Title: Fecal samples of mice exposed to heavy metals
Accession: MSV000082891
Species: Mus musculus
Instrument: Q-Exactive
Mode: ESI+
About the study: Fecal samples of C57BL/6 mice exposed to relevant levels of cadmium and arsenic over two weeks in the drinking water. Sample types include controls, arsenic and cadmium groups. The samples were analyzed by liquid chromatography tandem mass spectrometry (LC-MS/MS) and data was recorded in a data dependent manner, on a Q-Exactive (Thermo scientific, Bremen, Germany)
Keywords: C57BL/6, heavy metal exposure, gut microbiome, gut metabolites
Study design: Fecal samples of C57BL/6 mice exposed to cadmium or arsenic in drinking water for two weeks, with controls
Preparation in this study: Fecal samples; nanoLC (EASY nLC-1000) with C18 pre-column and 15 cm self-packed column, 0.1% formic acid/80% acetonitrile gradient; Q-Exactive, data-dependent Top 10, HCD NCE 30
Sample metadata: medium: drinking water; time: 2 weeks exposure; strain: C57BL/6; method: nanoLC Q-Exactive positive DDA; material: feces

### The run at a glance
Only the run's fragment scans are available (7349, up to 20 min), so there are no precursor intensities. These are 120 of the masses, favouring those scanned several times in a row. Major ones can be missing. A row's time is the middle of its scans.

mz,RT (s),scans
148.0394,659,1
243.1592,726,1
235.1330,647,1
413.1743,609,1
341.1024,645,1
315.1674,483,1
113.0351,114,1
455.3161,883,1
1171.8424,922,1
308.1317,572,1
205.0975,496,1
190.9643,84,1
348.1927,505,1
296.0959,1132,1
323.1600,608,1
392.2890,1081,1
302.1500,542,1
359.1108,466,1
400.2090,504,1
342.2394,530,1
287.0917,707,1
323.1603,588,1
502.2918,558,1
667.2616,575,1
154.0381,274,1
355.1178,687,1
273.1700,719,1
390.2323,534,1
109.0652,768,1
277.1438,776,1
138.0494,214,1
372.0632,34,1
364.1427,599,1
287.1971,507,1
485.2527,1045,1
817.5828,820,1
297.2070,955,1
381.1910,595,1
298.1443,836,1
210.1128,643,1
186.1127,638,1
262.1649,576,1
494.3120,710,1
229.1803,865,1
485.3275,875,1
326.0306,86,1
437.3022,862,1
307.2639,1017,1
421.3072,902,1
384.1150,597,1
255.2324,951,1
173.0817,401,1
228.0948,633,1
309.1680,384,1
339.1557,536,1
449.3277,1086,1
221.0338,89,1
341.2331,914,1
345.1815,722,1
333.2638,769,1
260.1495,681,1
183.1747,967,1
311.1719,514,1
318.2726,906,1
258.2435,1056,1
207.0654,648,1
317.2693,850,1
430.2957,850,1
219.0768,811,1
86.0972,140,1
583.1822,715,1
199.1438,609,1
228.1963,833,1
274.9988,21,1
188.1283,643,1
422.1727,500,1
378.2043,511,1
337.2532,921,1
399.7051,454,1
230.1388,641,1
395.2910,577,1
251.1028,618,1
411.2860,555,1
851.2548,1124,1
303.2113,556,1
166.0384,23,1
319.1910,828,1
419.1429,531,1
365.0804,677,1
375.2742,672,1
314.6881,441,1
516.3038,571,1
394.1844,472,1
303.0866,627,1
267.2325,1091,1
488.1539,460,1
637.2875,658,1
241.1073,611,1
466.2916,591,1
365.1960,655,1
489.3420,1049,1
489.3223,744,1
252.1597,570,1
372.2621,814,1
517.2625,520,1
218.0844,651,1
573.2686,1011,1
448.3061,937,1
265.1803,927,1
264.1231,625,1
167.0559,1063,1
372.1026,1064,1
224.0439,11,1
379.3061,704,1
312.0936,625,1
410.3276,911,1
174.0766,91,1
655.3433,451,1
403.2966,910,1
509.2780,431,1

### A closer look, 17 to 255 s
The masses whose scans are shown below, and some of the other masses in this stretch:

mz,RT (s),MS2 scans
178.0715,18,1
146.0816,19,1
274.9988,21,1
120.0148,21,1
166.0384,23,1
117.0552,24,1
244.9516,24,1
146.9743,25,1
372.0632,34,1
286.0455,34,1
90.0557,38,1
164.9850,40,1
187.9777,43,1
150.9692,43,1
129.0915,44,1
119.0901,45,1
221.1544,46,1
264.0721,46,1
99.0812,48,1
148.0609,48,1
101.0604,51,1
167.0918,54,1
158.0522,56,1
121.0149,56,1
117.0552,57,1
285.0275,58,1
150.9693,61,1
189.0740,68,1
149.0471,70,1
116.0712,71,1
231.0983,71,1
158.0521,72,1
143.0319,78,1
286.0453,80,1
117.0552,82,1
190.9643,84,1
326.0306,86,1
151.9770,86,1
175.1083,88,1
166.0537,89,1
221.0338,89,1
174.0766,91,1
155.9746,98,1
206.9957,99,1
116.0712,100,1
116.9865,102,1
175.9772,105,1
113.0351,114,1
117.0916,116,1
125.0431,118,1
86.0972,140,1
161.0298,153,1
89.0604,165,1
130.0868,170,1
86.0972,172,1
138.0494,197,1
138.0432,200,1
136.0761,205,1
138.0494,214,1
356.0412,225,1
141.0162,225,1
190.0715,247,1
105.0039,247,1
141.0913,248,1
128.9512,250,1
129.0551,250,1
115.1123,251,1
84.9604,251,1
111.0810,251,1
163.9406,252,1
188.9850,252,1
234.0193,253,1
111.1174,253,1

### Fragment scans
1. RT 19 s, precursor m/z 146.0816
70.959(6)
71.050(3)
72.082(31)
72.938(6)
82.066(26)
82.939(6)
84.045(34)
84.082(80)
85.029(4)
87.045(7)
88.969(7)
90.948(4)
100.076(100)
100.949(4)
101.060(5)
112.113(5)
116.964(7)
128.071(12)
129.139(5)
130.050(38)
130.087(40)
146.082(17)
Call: Ion C6H12NO3+, likely [M+H]+ of C6H11NO3; structure open. (p = 0.92). Class: Carboxylic acids and derivatives.
Assigned peaks:
- 146.082 precursor
- 130.050 C5H8NO3+ (loss of CH4)
- 128.071 C6H10NO2+ (loss of H2O)
- 101.060 C5H9O2+ (loss of CH3NO)
- 100.076 C5H10NO+ (loss of CH2O2)
- 87.045 C4H7O2+ (loss of C2H5NO)
- 84.082 C5H10N+ (loss of CH2O3)
- 84.045 C4H6NO+ (loss of C2H6O2)
- 82.066 C5H8N+ (loss of CH2O2 + H2O)
- 72.082 C4H10N+ (loss of C2H2O3)

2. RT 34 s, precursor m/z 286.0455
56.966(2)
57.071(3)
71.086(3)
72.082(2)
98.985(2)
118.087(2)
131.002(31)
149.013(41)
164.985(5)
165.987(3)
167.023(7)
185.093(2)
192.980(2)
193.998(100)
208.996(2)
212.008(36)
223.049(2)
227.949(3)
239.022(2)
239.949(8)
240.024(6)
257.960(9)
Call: Likely metal adduct ion. (p = 0.62)

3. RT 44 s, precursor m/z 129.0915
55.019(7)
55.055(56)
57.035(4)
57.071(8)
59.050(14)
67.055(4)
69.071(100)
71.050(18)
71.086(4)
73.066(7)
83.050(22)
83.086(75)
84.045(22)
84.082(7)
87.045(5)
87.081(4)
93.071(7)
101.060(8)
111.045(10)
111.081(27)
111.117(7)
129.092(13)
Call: Ion C7H13O2+, likely [M+H]+ of C7H12O2; structure open. (p = 0.91).
Assigned peaks:
- 129.092 precursor
- 111.081 C7H11O+ (loss of H2O)
- 101.060 C5H9O2+ (loss of C2H4)
- 93.071 C7H9+ (loss of 2 H2O)
- 87.045 C4H7O2+ (loss of C3H6)
- 83.086 C6H11+ (loss of CH2O2)
- 83.050 C5H7O+ (loss of C2H6O)
- 73.066 C4H9O+ (loss of C3H4O)
- 71.050 C4H7O+ (loss of C3H6O)
- 69.071 C5H9+ (loss of C2H4O2)
- 67.055 C5H7+ (loss of C2H6O2)
- 59.050 C3H7O+ (loss of C4H6O)
- 57.071 C4H9+ (loss of C3H4O2)
- 57.035 C3H5O+ (loss of C4H8O)
- 55.055 C4H7+ (loss of C3H6O2)
- 55.019 C3H3O+ (loss of C4H10O)

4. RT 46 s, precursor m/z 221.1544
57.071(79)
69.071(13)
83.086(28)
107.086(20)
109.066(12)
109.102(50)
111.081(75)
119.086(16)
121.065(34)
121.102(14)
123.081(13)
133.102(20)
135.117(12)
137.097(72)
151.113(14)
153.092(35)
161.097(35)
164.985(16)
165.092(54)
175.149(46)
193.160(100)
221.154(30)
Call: The ion is C14H21O2+. (p = 1.00).
Assigned peaks:
- 221.154 precursor
- 193.160 C13H21O+ (loss of CO)
- 175.149 C13H19+ (loss of CH2O2)
- 165.092 C10H13O2+ (loss of C4H8)
- 161.097 C11H13O+ (loss of C3H8O)
- 153.092 C9H13O2+ (loss of C5H8)
- 151.113 C10H15O+ (loss of C4H6O)
- 137.097 C9H13O+ (loss of C5H8O)
- 135.117 C10H15+ (loss of C4H6O2)
- 133.102 C10H13+ (loss of C4H8O2)
- 123.081 C8H11O+ (loss of C6H10O)
- 121.102 C9H13+
- 121.065 C8H9O+
- 119.086 C9H11+
- 111.081 C7H11O+
- 109.102 C8H13+
- 109.066 C7H9O+
- 107.086 C8H11+
- 83.086 C6H11+
- 69.071 C5H9+
- 57.071 C4H9+

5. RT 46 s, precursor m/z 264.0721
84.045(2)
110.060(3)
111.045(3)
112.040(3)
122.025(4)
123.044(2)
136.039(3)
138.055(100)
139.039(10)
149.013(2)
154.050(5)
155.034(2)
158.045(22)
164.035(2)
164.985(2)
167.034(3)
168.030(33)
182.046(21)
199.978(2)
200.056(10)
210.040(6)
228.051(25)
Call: The ion is C9H14NO8+. (p = 0.99). Class: Carboxylic acids and derivatives.
Assigned peaks:
- 228.051 C9H10NO6+ (loss of 2 H2O)
- 210.040 C9H8NO5+ (loss of 3 H2O)
- 200.056 C8H10NO5+ (loss of CH2O2 + H2O)
- 182.046 C8H8NO4+
- 168.030 C7H6NO4+
- 158.045 C6H8NO4+
- 154.050 C7H8NO3+
- 139.039 C7H7O3+
- 138.055 C7H8NO2+

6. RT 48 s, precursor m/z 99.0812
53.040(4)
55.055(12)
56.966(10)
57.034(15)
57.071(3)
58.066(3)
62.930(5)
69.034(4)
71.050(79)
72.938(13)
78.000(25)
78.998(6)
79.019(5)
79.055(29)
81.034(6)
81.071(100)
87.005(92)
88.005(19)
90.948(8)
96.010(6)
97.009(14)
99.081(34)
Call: The ion is C6H11O+. (p = 0.92).
Assigned peaks:
- 99.081 precursor
- 81.071 C6H9+ (loss of H2O)
- 71.050 C4H7O+ (loss of C2H4)
- 57.034 C3H5O+ (loss of C3H6)
- 55.055 C4H7+ (loss of C2H4O)
- 53.040 C4H5+ (loss of C2H6O)

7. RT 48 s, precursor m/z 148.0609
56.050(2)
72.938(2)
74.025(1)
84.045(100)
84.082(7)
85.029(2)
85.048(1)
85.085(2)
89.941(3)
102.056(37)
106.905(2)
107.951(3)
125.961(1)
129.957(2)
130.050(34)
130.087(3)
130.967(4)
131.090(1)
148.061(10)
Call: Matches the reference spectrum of glutamic acid. Formula C5H9NO4, ion [M+H]+, structure NC(CCC(=O)O)C(=O)O. Class: Organic acids and derivatives > Carboxylic acids and derivatives.
Assigned peaks:
- 148.061 precursor
- 130.050 C5H8NO3+ (loss of H2O)
- 102.056 C4H8NO2+ (loss of CH2O2)
- 85.029 C4H5O2+ (loss of CH5NO2)
- 84.045 C4H6NO+ (loss of CH2O2 + H2O)
- 56.050 C3H6N+ (loss of C2H4O4)

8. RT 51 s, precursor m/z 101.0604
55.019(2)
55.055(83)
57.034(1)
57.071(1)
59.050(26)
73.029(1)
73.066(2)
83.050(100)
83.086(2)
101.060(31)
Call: The ion is C5H9O2+. (p = 1.00). Class: Lactones. Possibly formed in the source.
Assigned peaks:
- 101.060 precursor
- 83.050 C5H7O+ (loss of H2O)
- 59.050 C3H7O+ (loss of C2H2O)
- 55.055 C4H7+ (loss of CH2O2)

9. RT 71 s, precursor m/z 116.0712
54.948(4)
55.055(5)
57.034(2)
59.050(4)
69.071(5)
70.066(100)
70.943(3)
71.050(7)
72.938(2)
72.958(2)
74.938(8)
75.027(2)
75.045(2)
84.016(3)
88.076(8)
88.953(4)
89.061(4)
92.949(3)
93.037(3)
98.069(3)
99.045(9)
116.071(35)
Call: The ion is C5H10NO2+. Possibly formed in the source. (p = 1.00).
Assigned peaks:
- 116.071 precursor
- 99.045 C5H7O2+ (loss of NH3)
- 88.076 C4H10NO+ (loss of CO)
- 71.050 C4H7O+ (loss of CH3NO)
- 70.066 C4H8N+ (loss of CH2O2)
- 55.055 C4H7+ (loss of CH3NO2)

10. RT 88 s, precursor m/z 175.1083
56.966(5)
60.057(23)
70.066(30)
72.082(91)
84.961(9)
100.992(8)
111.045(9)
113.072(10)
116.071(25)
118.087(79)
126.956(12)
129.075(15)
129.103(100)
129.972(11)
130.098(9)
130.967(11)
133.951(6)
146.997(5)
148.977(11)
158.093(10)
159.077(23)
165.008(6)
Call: Ion C7H15N2O3+, likely [M+H]+ of C7H14N2O3; structure open. (p = 0.93). Class: Carboxylic acids and derivatives.
Ranked candidates for C7H14N2O3 [M+H]+:
- 47% Gly-Val, CC(C)C(NC(=O)CN)C(=O)O
- 53% something else
Assigned peaks:
- 159.077 C6H11N2O3+ (loss of CH4)
- 129.103 C6H13N2O+ (loss of CH2O2)
- 118.087 C5H12NO2+ (loss of C2H3NO)
- 116.071 C5H10NO2+ (loss of C2H5NO)
- 113.072 C5H9N2O+ (loss of C2H6O2)
- 111.045 C6H7O2+
- 72.082 C4H10N+
- 70.066 C4H8N+

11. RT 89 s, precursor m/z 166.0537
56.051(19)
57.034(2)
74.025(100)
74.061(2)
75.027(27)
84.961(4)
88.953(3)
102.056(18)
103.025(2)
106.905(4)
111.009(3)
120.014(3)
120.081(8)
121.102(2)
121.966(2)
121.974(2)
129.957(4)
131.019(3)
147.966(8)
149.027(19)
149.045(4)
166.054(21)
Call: Ion C5H12NO3S+, likely [M+H]+ of C5H11NO3S; structure open. (p = 0.99).
Ranked candidates for C5H11NO3S [M+H]+:
- 45% Methionine sulfoxide, C[S+]([O-])CCC(N)C(=O)O
- 55% something else
Assigned peaks:
- 166.054 precursor
- 149.027 C5H9O3S+ (loss of NH3)
- 102.056 C4H8NO2+ (loss of CH4OS)
- 74.025 C2H4NO2+ (loss of C3H8OS)
- 56.051 C3H6N+

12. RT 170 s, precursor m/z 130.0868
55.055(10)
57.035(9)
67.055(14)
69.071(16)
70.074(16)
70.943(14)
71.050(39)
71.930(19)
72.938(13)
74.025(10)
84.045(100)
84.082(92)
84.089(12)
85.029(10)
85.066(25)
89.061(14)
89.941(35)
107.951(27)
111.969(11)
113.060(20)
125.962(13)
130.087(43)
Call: The ion is C6H12NO2+. (p = 0.99).
Assigned peaks:
- 130.087 precursor
- 113.060 C6H9O2+ (loss of NH3)
- 89.061 C4H9O2+ (loss of C2H3N)
- 85.066 C5H9O+ (loss of CH3NO)
- 85.029 C4H5O2+ (loss of C2H7N)
- 84.082 C5H10N+ (loss of CH2O2)
- 84.045 C4H6NO+ (loss of C2H6O)
- 74.025 C2H4NO2+ (loss of C4H8)
- 71.050 C4H7O+ (loss of C2H5NO)
- 69.071 C5H9+ (loss of CH3NO2)
- 67.055 C5H7+ (loss of CH5NO2)
- 57.035 C3H5O+ (loss of C3H7NO)
- 55.055 C4H7+ (loss of C2H5NO2)

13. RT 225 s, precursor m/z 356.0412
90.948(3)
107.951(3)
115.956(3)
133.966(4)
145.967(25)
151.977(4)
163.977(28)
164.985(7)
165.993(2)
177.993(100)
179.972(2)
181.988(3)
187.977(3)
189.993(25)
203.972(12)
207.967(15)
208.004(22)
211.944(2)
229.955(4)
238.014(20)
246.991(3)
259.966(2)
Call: Likely inorganic or metal-containing ion. (p = 0.80)

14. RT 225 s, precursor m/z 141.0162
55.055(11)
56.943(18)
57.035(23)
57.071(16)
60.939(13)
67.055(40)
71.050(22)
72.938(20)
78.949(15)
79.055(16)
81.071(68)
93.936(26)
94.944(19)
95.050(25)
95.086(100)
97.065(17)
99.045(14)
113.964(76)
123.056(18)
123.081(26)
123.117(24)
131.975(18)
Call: The ion is C4H6NaO4+. Another ion of the same compound would help confirm this. Much of the strong signal is not assigned to this ion.

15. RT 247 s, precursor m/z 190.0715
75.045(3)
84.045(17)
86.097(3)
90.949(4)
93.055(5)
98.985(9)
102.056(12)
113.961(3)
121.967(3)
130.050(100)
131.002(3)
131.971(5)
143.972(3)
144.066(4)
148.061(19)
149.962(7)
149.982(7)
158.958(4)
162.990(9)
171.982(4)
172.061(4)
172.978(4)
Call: [M+H]+ of C7H11NO5, probably N-acetyl-dl-glutamic acid, CC(=O)NC(CCC(=O)O)C(=O)O. (p = 0.87). Class: Carboxylic acids and derivatives.
Ranked candidates for C7H11NO5 [M+H]+:
- 87% N-acetyl-dl-glutamic acid, CC(=O)NC(CCC(=O)O)C(=O)O
- 13% something else
Assigned peaks:
- 172.061 C7H10NO4+ (loss of H2O)
- 148.061 C5H10NO4+ (loss of C2H2O)
- 144.066 C6H10NO3+ (loss of CH2O2)
- 130.050 C5H8NO3+ (loss of C2H4O2)
- 102.056 C4H8NO2+ (loss of C3H4O3)
- 93.055 C3H9O3+ (loss of C4H3NO2)
- 84.045 C4H6NO+

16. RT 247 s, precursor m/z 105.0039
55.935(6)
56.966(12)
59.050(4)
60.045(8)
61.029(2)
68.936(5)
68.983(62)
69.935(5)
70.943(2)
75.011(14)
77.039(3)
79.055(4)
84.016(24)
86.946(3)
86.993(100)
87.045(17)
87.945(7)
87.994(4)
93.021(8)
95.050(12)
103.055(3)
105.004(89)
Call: Neutral losses: H2O to 86.993, 2 H2O to 68.983.

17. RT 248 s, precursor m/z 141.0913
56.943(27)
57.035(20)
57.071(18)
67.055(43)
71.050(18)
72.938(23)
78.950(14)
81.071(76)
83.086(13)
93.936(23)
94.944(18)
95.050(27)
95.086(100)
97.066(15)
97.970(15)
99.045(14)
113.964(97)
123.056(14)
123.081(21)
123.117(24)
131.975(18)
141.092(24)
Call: Ion C8H13O2+, likely [M+H]+ of C8H12O2; structure open. (p = 0.87).
Assigned peaks:
- 141.092 precursor
- 123.081 C8H11O+ (loss of H2O)
- 99.045 C5H7O2+ (loss of C3H6)
- 97.066 C6H9O+ (loss of C2H4O)
- 95.086 C7H11+ (loss of CH2O2)
- 95.050 C6H7O+ (loss of C2H6O)
- 83.086 C6H11+ (loss of C2H2O2)
- 81.071 C6H9+ (loss of C2H4O2)
- 71.050 C4H7O+ (loss of C4H6O)
- 67.055 C5H7+ (loss of C3H6O2)
- 57.071 C4H9+ (loss of C4H4O2)
- 57.035 C3H5O+ (loss of C5H8O)

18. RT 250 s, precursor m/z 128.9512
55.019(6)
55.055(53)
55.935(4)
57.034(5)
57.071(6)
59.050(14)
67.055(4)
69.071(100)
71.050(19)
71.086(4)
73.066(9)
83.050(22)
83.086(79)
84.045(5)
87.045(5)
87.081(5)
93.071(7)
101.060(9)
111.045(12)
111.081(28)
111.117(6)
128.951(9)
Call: Tentative composition C2H3Cl2O2+. This spectrum alone may not be enough to confirm it. Much of the strong signal is not assigned to this ion.

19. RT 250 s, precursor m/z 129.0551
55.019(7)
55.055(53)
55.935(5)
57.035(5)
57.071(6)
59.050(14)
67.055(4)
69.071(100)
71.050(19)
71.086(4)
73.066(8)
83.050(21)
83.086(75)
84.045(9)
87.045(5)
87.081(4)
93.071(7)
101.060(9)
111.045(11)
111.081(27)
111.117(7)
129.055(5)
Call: Ion C6H9O3+, likely [M+H]+ of C6H8O3; structure open. (p = 0.82).
Assigned peaks:
- 129.055 precursor
- 111.045 C6H7O2+ (loss of H2O)
- 101.060 C5H9O2+ (loss of CO)
- 87.045 C4H7O2+ (loss of C2H2O)
- 83.050 C5H7O+ (loss of CH2O2)
- 73.066 C4H9O+ (loss of C2O2)
- 71.050 C4H7O+ (loss of C2H2O2)
- 59.050 C3H7O+ (loss of C3H2O2)
- 57.071 C4H9+ (loss of C2O3)
- 57.035 C3H5O+ (loss of C3H4O2)
- 55.055 C4H7+ (loss of C2H2O3)
- 55.019 C3H3O+ (loss of C3H6O2)

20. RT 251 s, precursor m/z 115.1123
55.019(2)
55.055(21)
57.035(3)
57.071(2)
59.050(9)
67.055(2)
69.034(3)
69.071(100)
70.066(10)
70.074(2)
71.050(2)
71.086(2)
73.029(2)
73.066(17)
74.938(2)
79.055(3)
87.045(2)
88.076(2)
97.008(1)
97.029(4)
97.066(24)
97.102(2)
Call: Neutral losses: C3H6 to 73.066, C2H6O to 69.071. Low-mass fragments fit 73.066 C4H9O+, 70.066 C4H8N+, 69.071 C5H9+, 59.050 C3H7O+, 55.055 C4H7+.

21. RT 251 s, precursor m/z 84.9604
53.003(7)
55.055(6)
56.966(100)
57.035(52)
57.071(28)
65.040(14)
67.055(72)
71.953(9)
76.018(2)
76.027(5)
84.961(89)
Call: Neutral losses: CO to 56.966.

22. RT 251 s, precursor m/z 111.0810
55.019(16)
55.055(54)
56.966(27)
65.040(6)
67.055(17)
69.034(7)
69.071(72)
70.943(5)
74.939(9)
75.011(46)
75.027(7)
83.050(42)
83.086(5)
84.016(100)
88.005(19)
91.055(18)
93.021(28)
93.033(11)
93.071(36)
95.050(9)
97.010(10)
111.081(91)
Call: Ion C7H11O+, likely [M+H]+ of C7H10O; structure open.

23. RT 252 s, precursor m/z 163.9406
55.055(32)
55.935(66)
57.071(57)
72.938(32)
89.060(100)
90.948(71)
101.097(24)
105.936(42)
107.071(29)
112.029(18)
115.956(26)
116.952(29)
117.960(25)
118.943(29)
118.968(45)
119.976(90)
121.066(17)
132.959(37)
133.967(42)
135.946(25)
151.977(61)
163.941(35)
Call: Likely inorganic or metal-containing ion. (p = 0.80)

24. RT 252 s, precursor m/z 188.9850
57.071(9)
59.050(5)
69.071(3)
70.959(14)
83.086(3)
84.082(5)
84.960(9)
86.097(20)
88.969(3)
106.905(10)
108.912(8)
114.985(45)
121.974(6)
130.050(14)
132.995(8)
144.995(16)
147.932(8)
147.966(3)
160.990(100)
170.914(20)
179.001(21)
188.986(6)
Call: Likely iron adduct ion: FeC5H9O4+. (p = 0.92)

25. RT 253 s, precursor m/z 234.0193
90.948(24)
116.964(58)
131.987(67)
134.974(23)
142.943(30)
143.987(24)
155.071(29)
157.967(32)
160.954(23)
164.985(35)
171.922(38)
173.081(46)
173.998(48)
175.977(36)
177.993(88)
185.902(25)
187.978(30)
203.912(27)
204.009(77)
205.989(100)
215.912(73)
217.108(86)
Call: Likely inorganic or metal-containing ion. (p = 0.80)

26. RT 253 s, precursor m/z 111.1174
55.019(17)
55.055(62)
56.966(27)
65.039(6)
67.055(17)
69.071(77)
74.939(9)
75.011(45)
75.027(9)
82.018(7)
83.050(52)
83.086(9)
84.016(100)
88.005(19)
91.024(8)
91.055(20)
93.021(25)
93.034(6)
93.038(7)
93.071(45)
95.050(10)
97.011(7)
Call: Tentative composition C8H15+.

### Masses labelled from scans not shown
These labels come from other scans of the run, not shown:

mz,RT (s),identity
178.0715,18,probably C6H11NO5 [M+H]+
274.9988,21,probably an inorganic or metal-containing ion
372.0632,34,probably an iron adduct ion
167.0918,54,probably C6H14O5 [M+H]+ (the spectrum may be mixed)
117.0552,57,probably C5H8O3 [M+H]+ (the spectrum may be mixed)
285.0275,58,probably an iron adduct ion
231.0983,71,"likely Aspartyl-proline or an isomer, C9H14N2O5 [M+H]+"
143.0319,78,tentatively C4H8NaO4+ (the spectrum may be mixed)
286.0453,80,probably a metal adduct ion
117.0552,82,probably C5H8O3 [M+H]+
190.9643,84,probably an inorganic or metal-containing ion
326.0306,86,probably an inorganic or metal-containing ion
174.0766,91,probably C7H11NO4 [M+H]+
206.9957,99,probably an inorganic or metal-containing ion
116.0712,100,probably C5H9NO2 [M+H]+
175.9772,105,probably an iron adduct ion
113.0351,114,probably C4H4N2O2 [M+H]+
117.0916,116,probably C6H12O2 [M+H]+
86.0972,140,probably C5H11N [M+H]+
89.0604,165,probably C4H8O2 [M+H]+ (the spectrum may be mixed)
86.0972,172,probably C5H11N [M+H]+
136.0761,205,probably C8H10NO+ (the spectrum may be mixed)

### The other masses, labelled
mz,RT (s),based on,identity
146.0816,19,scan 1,probably C6H11NO3 [M+H]+
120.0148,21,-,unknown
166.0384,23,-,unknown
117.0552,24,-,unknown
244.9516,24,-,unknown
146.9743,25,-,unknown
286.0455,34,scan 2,probably a metal adduct ion
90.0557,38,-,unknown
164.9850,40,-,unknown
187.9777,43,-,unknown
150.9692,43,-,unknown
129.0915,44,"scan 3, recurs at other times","probably C7H12O2 [M+H]+ (perhaps background, or a peak's tail)"
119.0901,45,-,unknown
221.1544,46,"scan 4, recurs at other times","C14H21O2+ (perhaps background, or a peak's tail)"
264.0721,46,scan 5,C9H14NO8+
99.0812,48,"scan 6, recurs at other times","C6H11O+ (perhaps background, or a peak's tail)"
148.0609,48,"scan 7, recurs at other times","putatively glutamic acid, C5H9NO4 [M+H]+ (perhaps background, or a peak's tail)"
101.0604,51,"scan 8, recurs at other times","C5H9O2+ (perhaps background, or a peak's tail)"
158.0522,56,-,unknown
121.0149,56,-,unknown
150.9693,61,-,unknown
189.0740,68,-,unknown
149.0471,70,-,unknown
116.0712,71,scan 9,C5H10NO2+
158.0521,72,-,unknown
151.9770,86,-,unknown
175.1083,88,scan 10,probably C7H14N2O3 [M+H]+
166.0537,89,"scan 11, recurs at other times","probably C5H11NO3S [M+H]+ (perhaps background, or a peak's tail)"
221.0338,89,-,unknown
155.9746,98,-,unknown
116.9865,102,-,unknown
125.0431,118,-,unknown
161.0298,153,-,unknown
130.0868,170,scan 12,C6H12NO2+
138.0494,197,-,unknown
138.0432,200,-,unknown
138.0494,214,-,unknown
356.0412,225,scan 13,probably an inorganic or metal-containing ion
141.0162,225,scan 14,probably C4H6NaO4+ (the spectrum may be mixed)
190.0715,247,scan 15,"likely N-acetyl-dl-glutamic acid, C7H11NO5 [M+H]+"
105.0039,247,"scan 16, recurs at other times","unknown (perhaps background, or a peak's tail)"
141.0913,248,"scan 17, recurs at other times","probably C8H12O2 [M+H]+ (perhaps background, or a peak's tail)"
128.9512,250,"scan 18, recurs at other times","tentatively C2H3Cl2O2+ (the spectrum may be mixed) (perhaps background, or a peak's tail)"
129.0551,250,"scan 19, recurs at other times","probably C6H8O3 [M+H]+ (perhaps background, or a peak's tail)"
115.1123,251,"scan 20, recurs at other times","unknown (perhaps background, or a peak's tail)"
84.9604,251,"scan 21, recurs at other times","unknown (perhaps background, or a peak's tail)"
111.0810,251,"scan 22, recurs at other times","probably C7H10O [M+H]+ (perhaps background, or a peak's tail)"
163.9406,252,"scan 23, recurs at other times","probably an inorganic or metal-containing ion (perhaps background, or a peak's tail)"
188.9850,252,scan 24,probably an iron adduct ion
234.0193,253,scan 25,probably an inorganic or metal-containing ion
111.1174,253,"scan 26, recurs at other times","tentatively C8H15+ (perhaps background, or a peak's tail)"